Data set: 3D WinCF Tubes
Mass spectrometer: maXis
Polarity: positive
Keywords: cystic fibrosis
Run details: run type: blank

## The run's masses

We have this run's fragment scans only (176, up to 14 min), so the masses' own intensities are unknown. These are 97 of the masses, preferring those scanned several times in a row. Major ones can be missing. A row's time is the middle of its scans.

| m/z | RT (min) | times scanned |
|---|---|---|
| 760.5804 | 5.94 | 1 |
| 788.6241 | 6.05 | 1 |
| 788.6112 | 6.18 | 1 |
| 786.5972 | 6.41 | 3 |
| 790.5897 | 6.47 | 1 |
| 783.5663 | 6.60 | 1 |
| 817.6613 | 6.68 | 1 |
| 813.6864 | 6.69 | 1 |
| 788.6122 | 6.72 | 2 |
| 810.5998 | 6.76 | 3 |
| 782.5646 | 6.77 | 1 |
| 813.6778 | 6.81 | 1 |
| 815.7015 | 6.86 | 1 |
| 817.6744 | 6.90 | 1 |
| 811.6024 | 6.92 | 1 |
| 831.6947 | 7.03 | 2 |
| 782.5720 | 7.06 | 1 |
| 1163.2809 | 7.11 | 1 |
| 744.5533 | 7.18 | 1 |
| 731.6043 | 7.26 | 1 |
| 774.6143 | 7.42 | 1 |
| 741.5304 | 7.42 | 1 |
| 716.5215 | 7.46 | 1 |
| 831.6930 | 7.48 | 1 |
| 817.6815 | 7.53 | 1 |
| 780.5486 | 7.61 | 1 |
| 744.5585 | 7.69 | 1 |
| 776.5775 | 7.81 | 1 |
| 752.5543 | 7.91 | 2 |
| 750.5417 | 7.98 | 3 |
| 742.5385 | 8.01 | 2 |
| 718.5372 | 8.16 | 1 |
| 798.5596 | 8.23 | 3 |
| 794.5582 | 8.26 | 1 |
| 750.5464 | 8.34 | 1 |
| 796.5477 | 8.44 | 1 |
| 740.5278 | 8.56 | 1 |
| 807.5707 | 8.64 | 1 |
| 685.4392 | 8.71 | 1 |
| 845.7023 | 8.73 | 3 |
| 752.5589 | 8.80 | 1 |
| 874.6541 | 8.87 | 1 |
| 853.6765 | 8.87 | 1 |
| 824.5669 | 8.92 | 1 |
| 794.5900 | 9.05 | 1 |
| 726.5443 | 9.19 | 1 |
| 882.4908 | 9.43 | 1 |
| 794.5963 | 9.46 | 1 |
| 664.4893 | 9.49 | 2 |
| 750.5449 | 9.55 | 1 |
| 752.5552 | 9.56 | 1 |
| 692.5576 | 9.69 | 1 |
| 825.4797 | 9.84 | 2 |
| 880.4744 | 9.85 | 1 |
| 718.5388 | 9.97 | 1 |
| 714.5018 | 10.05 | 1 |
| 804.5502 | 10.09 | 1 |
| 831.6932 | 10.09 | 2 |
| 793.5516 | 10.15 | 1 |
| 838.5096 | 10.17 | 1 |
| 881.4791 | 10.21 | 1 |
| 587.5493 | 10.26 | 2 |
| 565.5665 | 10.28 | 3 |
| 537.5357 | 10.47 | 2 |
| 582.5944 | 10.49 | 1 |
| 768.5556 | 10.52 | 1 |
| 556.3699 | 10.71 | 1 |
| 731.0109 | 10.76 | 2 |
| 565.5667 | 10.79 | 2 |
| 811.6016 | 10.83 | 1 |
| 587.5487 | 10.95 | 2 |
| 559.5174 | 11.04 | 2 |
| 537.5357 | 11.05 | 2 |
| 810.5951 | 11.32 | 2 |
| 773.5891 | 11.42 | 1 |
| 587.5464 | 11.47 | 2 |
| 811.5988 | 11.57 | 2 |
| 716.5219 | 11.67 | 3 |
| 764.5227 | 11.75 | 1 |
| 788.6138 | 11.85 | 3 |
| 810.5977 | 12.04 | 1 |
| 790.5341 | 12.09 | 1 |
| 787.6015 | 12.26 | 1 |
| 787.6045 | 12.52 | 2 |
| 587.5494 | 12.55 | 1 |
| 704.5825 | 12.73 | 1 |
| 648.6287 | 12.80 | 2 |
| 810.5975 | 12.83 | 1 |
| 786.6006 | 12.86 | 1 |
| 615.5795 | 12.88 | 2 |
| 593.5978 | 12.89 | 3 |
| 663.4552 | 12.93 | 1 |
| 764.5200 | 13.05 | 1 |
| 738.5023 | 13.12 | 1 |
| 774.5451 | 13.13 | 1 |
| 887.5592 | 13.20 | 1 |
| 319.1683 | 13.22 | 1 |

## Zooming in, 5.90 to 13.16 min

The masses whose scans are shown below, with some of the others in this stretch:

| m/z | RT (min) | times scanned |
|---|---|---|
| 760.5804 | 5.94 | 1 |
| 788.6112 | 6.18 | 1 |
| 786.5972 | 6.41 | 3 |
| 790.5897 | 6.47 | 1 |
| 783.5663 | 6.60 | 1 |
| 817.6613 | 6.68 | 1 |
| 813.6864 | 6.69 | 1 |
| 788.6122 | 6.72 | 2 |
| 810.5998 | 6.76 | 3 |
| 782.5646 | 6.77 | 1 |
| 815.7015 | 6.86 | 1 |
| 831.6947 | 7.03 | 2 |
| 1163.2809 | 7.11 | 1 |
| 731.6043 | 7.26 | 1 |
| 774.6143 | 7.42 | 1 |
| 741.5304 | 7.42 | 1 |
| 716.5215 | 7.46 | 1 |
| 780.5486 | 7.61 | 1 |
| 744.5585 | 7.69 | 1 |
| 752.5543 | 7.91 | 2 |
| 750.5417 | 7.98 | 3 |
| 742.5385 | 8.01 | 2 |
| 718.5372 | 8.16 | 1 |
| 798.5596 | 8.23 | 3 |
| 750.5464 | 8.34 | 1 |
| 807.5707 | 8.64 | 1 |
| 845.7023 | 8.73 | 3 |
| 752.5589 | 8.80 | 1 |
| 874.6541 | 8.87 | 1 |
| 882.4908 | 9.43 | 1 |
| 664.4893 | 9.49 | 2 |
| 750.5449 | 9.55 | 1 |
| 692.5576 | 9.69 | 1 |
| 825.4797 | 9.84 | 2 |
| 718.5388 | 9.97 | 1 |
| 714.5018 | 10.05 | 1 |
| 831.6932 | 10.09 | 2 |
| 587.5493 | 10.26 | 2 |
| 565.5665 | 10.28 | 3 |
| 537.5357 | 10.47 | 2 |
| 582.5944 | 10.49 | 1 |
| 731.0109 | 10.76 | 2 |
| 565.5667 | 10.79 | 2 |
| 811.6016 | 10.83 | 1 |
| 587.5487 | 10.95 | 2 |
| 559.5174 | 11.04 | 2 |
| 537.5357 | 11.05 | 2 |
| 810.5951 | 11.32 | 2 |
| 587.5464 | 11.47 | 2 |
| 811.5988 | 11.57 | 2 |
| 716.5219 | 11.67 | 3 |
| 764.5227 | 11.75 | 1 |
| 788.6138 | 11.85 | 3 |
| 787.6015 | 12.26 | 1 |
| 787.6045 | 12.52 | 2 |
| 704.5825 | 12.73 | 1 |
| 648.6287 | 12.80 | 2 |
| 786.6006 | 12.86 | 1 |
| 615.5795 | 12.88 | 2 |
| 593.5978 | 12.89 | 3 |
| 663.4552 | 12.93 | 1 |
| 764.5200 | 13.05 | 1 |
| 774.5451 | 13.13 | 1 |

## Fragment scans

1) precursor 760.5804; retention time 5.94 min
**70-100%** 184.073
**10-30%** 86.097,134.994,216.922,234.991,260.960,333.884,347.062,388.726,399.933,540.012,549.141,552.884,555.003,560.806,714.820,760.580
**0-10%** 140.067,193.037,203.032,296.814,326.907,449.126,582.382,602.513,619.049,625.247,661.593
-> phosphatidylcholine; PC 34:1; C42H82NO8P; [M+H]+.
Peaks: 760.580 C42H83NO8P+ precursor; 86.097 C5H12N+

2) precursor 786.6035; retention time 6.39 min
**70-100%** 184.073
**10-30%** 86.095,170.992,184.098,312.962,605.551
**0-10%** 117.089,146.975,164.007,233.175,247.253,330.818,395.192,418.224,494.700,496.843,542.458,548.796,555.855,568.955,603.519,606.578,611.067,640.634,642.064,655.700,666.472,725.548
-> PC 36:2, C44H84NO8P, [M+H]+; phosphatidylcholine by its class-specific fragments.
Peaks: 725.548 C42H78O7P+; 606.578 C39H76NO3+; 605.551 C39H73O4+; 233.175 C12H25O4+; 86.095 C5H12N+

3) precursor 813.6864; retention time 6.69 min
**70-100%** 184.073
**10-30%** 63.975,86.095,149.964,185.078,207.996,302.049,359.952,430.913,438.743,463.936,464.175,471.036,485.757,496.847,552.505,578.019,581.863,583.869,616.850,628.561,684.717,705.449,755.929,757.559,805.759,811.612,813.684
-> sphingomyelin; SM 42:2;O2; C47H93N2O6P; [M+H]+.
Peaks: 813.684 C47H94N2O6P+ precursor; 86.095 C5H12N+

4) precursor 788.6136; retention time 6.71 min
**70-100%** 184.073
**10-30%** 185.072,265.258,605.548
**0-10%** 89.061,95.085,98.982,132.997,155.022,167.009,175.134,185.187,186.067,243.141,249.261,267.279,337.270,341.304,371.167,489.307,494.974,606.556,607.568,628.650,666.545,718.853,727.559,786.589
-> PC 36:1, C44H86NO8P, [M+H]+; phosphatidylcholine by its class-specific fragments.
Peaks: 727.559 C42H80O7P+; 607.568 C39H75O4+; 605.548 C39H73O4+; 341.304 C21H41O3+; 337.270 C21H37O3+; 167.009 C4H8O5P+; 95.085 C7H11+

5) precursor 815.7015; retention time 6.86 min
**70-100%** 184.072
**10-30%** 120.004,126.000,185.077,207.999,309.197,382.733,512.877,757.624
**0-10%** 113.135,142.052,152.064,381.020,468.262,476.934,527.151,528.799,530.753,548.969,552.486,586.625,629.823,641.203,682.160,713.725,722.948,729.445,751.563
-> sphingomyelin; SM 42:1;O2; C47H95N2O6P; [M+H]+.
Peaks: 757.624 C43H86N2O6P+; 586.625 C41H80N+; 207.999 C5H7NO6P+

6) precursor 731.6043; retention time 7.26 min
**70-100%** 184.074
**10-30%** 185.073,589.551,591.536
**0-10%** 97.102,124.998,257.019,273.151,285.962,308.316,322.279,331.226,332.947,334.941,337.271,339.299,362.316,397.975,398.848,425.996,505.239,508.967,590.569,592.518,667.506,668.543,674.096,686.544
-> [M+H]+ of SM 36:1;O2, C41H83N2O6P (rule-based lipid annotation).
Peaks: 686.544 C39H77NO6P+; 339.299 C20H39N2O2+

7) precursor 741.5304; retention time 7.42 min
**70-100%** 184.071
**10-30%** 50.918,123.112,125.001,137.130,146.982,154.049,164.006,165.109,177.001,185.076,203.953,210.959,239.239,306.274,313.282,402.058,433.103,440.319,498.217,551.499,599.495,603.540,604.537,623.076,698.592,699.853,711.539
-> Best ion formula, uncertain: C41H75NO8P+. What was isolated is the M+1 isotope of that ion.

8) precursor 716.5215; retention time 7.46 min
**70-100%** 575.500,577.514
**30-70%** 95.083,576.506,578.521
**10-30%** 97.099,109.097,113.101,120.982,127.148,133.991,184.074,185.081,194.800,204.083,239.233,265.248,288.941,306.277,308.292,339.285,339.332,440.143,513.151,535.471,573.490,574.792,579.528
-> Composition C39H75NO8P+; not identified further.
Peaks: 577.514 C37H69O4+; 575.500 C37H67O4+; 573.490 C37H65O4+; 535.471 C34H63O4+; 339.285 C21H39O3+; 308.292 C20H38NO+; 306.277 C20H36NO+; 127.148 C9H19+

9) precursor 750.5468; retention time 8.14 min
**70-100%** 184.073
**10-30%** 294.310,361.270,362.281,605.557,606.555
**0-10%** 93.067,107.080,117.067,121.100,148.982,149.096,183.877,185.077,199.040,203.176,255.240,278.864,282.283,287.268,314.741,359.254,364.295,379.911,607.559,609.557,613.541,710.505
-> Precursor ion composition C43H77NO7P+; no structure assigned.
Peaks: 710.505 C40H73NO7P+; 609.557 C42H73O2+; 606.555 C42H72NO+; 364.295 C19H43NO3P+; 361.270 C23H37O3+; 359.254 C23H35O3+; 149.096 C10H13O+; 121.100 C9H13+

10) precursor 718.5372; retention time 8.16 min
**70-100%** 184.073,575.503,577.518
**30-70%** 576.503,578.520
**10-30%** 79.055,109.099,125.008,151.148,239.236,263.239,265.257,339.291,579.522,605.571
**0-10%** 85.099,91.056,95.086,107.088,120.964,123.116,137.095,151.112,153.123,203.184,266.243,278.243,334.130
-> Composition C39H77NO8P+; not identified further.
Peaks: 578.520 C33H73NO4P+; 577.518 C37H69O4+; 575.503 C37H67O4+; 239.236 C16H31O+; 151.148 C11H19+; 151.112 C10H15O+; 137.095 C9H13O+; 123.116 C9H15+; 95.086 C7H11+; 79.055 C6H7+

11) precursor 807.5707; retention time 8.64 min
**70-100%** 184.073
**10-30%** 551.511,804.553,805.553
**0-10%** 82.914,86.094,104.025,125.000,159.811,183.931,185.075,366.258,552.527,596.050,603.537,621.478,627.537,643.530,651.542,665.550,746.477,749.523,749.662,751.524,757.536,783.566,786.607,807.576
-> Tentatively the lipid PC 38:6 (C46H80NO8P, [M+H]+). What was isolated is the M+1 isotope of that ion.

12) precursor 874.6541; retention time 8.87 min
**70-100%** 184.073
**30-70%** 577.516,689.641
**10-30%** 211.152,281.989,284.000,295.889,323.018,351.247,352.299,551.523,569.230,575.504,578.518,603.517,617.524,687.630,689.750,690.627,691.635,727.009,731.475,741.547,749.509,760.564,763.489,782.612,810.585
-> phosphatidylserine; PS 42:1; C48H92NO10P; [M+H]+.
Peaks: 691.635 C41H88O5P+; 689.641 C45H85O4+; 687.630 C45H83O4+; 617.524 C36H74O5P+; 603.517 C35H71O7+; 577.516 C37H69O4+; 575.504 C37H67O4+

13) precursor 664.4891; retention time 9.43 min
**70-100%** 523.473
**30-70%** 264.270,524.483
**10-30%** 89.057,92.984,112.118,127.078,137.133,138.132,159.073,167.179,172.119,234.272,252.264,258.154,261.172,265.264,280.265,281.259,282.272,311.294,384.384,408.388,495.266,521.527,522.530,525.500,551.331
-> Lipid: PE 30:0 (C35H70NO8P, [M+H]+).
Peaks: 523.473 C33H63O4+; 384.384 C24H50NO2+; 311.294 C20H39O2+; 280.265 C18H34NO+; 167.179 C12H23+; 137.133 C10H17+

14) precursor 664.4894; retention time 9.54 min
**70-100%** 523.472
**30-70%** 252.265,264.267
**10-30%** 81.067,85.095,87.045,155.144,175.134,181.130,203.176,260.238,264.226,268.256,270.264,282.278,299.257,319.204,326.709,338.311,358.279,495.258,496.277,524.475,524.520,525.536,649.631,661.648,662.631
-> Level 3: PE 30:0 | C35H70NO8P | [M+H]+.
Peaks: 523.472 C33H63O4+; 299.257 C18H35O3+; 282.278 C18H36NO+; 264.267 C18H34N+; 260.238 C18H30N+; 155.144 C10H19O+; 87.045 C4H7O2+

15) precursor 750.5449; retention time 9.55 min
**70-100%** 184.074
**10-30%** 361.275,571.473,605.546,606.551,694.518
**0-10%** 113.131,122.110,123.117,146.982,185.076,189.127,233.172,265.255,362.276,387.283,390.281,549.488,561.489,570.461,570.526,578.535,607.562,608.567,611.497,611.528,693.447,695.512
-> Best ion formula, uncertain: C43H77NO7P+. Class: Glycerophospholipids.
Peaks: 694.518 C40H73NO6P+; 607.562 C39H75O4+; 605.546 C39H73O4+; 549.488 C35H65O4+; 233.172 C12H25O4+; 189.127 C13H17O+; 123.117 C9H15+

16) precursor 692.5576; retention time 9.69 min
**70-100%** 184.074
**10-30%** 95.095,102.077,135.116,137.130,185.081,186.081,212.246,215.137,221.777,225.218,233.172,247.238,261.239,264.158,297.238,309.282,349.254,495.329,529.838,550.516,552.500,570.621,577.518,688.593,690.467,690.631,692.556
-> Level 3: PC O-30:0 | C38H78NO7P | [M+H]+.
Peaks: 692.556 C38H79NO7P+ precursor; 577.518 C37H69O4+; 550.516 C35H68NO3+; 349.254 C25H33O+; 264.158 C15H22NO3+; 261.239 C15H33O3+; 233.172 C12H25O4+; 135.116 C10H15+

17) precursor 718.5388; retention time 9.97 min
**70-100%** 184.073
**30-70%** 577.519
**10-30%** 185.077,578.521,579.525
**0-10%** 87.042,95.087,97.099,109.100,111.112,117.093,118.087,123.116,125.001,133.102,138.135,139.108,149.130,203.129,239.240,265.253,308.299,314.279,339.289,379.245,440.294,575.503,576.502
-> Composition C39H77NO8P+; not identified further. Class: Glycerophospholipids.
Peaks: 577.519 C37H69O4+; 575.503 C37H67O4+; 265.253 C18H33O+; 123.116 C9H15+; 109.100 C8H13+

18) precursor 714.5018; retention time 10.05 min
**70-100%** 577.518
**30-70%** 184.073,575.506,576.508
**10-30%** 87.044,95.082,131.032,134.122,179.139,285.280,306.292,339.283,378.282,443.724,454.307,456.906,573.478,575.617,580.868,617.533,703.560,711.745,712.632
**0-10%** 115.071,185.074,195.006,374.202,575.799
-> Best ion formula, uncertain: C39H73NO8P+. A better scan would help confirm this.
Peaks: 577.518 C37H69O4+; 575.506 C37H67O4+; 454.307 C25H45NO4P+; 285.280 C18H37O2+; 131.032 C5H7O4+; 87.044 C4H7O2+

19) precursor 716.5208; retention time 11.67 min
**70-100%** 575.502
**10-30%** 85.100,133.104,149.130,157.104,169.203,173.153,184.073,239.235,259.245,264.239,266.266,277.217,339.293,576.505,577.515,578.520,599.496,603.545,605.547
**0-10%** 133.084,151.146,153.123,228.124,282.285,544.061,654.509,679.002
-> Composition C39H75NO8P+; not identified further. Class: Glycerophospholipids.
Peaks: 577.515 C37H69O4+; 575.502 C37H67O4+; 277.217 C18H29O2+; 239.235 C16H31O+; 228.124 C11H18NO4+; 173.153 C10H21O2+; 151.146 C11H19+; 85.100 C6H13+

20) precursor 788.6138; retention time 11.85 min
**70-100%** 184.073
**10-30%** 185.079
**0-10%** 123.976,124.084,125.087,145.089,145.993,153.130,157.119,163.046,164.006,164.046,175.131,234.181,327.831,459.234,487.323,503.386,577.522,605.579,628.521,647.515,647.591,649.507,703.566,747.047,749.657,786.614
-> Composition C44H87NO8P+; not identified further. Class: Glycerophospholipids.
Peaks: 703.566 C40H80O7P+; 647.591 C42H79O4+; 503.386 C28H56O5P+

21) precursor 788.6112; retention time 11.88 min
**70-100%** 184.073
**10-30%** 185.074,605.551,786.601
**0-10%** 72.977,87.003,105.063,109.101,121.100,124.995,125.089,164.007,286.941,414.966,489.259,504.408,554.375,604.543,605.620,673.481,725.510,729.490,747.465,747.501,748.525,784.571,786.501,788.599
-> Fragments are those of a phosphatidylcholine. Mass fits PC 36:1, C44H86NO8P, as [M+H]+.
Peaks: 673.481 C37H70O8P+; 605.620 C41H81O2+; 605.551 C39H73O4+; 554.375 C27H57NO8P+; 121.100 C9H13+; 109.101 C8H13+

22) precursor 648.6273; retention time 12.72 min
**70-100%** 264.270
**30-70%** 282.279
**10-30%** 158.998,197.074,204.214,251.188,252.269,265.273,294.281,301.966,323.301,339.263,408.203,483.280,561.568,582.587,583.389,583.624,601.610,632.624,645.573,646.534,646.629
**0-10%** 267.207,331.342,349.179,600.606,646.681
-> Lipid: Cer 18:1;O2/24:1 (C42H81NO3, [M+H]+).
Peaks: 600.606 C41H78NO+; 282.279 C18H36NO+; 252.269 C17H34N+

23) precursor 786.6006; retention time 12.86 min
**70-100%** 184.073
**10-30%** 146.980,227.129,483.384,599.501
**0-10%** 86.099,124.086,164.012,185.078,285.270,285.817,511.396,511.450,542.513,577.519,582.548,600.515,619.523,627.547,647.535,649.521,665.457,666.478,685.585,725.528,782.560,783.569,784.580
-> Composition C44H85NO8P+; not identified further.
Peaks: 685.585 C41H82O5P+; 649.521 C43H69O4+; 647.535 C37H76O6P+; 627.547 C38H76O4P+; 577.519 C37H69O4+; 542.513 C33H68NO4+; 227.129 C12H19O4+

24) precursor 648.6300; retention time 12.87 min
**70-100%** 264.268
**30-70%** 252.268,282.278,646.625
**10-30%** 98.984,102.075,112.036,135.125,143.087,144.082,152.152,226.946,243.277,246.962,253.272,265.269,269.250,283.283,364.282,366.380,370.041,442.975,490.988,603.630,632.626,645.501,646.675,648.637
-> [M+H]+ of Cer 18:1;O2/24:1, C42H81NO3 (rule-based lipid annotation).
Peaks: 282.278 C18H36NO+; 264.268 C18H34N+; 252.268 C17H34N+

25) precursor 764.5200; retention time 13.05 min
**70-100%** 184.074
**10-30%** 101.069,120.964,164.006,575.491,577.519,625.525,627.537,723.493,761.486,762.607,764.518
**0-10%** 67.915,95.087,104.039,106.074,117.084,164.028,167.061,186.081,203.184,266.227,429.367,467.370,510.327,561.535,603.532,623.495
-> Best ion formula, uncertain: C43H75NO8P+. Class: Glycerophospholipids.
Peaks: 764.518 C43H75NO8P+ precursor; 723.493 C41H72O8P+; 627.537 C41H71O4+; 603.532 C39H71O4+; 577.519 C37H69O4+; 561.535 C41H69+; 467.370 C28H51O5+

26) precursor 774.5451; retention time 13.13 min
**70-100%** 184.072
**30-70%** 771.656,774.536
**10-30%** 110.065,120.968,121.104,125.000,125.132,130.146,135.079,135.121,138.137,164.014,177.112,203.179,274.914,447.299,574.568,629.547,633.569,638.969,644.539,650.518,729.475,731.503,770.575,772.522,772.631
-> Best ion formula, uncertain: C45H77NO7P+.
Peaks: 774.536 C45H77NO7P+ precursor; 731.503 C43H72O7P+; 629.547 C41H73O4+; 447.299 C27H44O3P+; 203.179 C15H23+; 135.079 C9H11O+; 125.132 C9H17+; 125.000 C2H6O4P+; 120.968 C2H2O4P+

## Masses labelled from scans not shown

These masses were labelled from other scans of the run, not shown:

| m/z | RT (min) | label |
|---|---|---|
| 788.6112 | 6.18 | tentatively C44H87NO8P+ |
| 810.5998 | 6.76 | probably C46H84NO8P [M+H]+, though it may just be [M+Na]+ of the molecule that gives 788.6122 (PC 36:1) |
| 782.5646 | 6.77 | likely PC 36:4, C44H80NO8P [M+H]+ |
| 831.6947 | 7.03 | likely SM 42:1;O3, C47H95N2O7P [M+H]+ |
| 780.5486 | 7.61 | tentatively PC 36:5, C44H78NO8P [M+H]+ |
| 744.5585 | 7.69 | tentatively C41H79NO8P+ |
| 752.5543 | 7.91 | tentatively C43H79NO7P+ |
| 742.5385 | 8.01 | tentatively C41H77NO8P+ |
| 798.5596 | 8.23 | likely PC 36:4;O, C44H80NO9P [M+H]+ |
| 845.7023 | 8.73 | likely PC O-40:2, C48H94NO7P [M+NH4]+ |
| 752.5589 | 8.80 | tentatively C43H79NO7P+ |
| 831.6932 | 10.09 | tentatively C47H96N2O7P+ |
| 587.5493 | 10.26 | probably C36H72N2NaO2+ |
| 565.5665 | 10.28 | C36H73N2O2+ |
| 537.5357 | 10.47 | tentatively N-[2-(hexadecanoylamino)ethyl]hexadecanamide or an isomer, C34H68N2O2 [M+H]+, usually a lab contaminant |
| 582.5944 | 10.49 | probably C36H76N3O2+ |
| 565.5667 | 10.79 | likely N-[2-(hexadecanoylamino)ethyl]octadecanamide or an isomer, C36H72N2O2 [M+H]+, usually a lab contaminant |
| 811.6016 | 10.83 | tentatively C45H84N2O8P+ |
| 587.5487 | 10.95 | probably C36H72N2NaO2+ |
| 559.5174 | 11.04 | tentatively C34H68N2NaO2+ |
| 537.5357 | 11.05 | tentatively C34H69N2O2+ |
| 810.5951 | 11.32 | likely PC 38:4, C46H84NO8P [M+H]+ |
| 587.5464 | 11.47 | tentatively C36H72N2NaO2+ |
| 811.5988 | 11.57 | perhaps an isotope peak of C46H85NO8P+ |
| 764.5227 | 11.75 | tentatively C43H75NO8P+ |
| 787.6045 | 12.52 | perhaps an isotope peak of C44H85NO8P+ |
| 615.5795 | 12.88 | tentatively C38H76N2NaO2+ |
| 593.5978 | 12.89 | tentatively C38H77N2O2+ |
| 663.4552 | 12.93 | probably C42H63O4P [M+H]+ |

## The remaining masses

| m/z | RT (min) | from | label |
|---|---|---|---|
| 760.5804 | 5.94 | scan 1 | PC 34:1, C42H82NO8P [M+H]+ |
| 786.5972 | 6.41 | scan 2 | PC 36:2, C44H84NO8P [M+H]+ |
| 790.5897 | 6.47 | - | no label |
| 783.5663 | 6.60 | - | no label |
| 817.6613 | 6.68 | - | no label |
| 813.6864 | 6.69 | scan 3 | SM 42:2;O2, C47H93N2O6P [M+H]+ |
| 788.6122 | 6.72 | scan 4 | PC 36:1, C44H86NO8P [M+H]+ |
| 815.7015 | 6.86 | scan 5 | SM 42:1;O2, C47H95N2O6P [M+H]+ |
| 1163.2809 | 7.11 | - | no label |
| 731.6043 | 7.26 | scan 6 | SM 36:1;O2, C41H83N2O6P [M+H]+ |
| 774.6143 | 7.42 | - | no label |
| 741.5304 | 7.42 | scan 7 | perhaps an isotope peak of C41H75NO8P+ |
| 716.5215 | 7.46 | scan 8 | C39H75NO8P+ |
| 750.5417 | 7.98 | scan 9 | C43H77NO7P+ |
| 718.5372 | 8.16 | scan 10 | C39H77NO8P+ |
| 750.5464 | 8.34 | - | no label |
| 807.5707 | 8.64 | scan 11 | perhaps an isotope peak of C46H81NO8P+ |
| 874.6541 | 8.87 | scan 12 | PS 42:1, C48H92NO10P [M+H]+ |
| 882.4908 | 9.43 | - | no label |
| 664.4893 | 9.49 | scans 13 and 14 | PE 30:0, C35H70NO8P [M+H]+ |
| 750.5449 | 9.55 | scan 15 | tentatively C43H77NO7P+ |
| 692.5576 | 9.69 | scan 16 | PC O-30:0, C38H78NO7P [M+H]+ |
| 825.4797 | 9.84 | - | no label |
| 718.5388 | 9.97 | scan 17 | C39H77NO8P+ |
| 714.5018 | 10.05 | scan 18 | tentatively C39H73NO8P+ |
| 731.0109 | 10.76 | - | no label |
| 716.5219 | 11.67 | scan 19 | C39H75NO8P+ |
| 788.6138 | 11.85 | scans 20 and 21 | PC 36:1, C44H86NO8P [M+H]+ |
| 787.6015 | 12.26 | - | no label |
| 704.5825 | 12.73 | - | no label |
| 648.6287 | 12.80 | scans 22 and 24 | Cer 18:1;O2/24:1, C42H81NO3 [M+H]+ |
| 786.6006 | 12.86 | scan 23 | C44H85NO8P+ |
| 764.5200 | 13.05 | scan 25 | tentatively C43H75NO8P+ |
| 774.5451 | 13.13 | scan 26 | tentatively C45H77NO7P+ |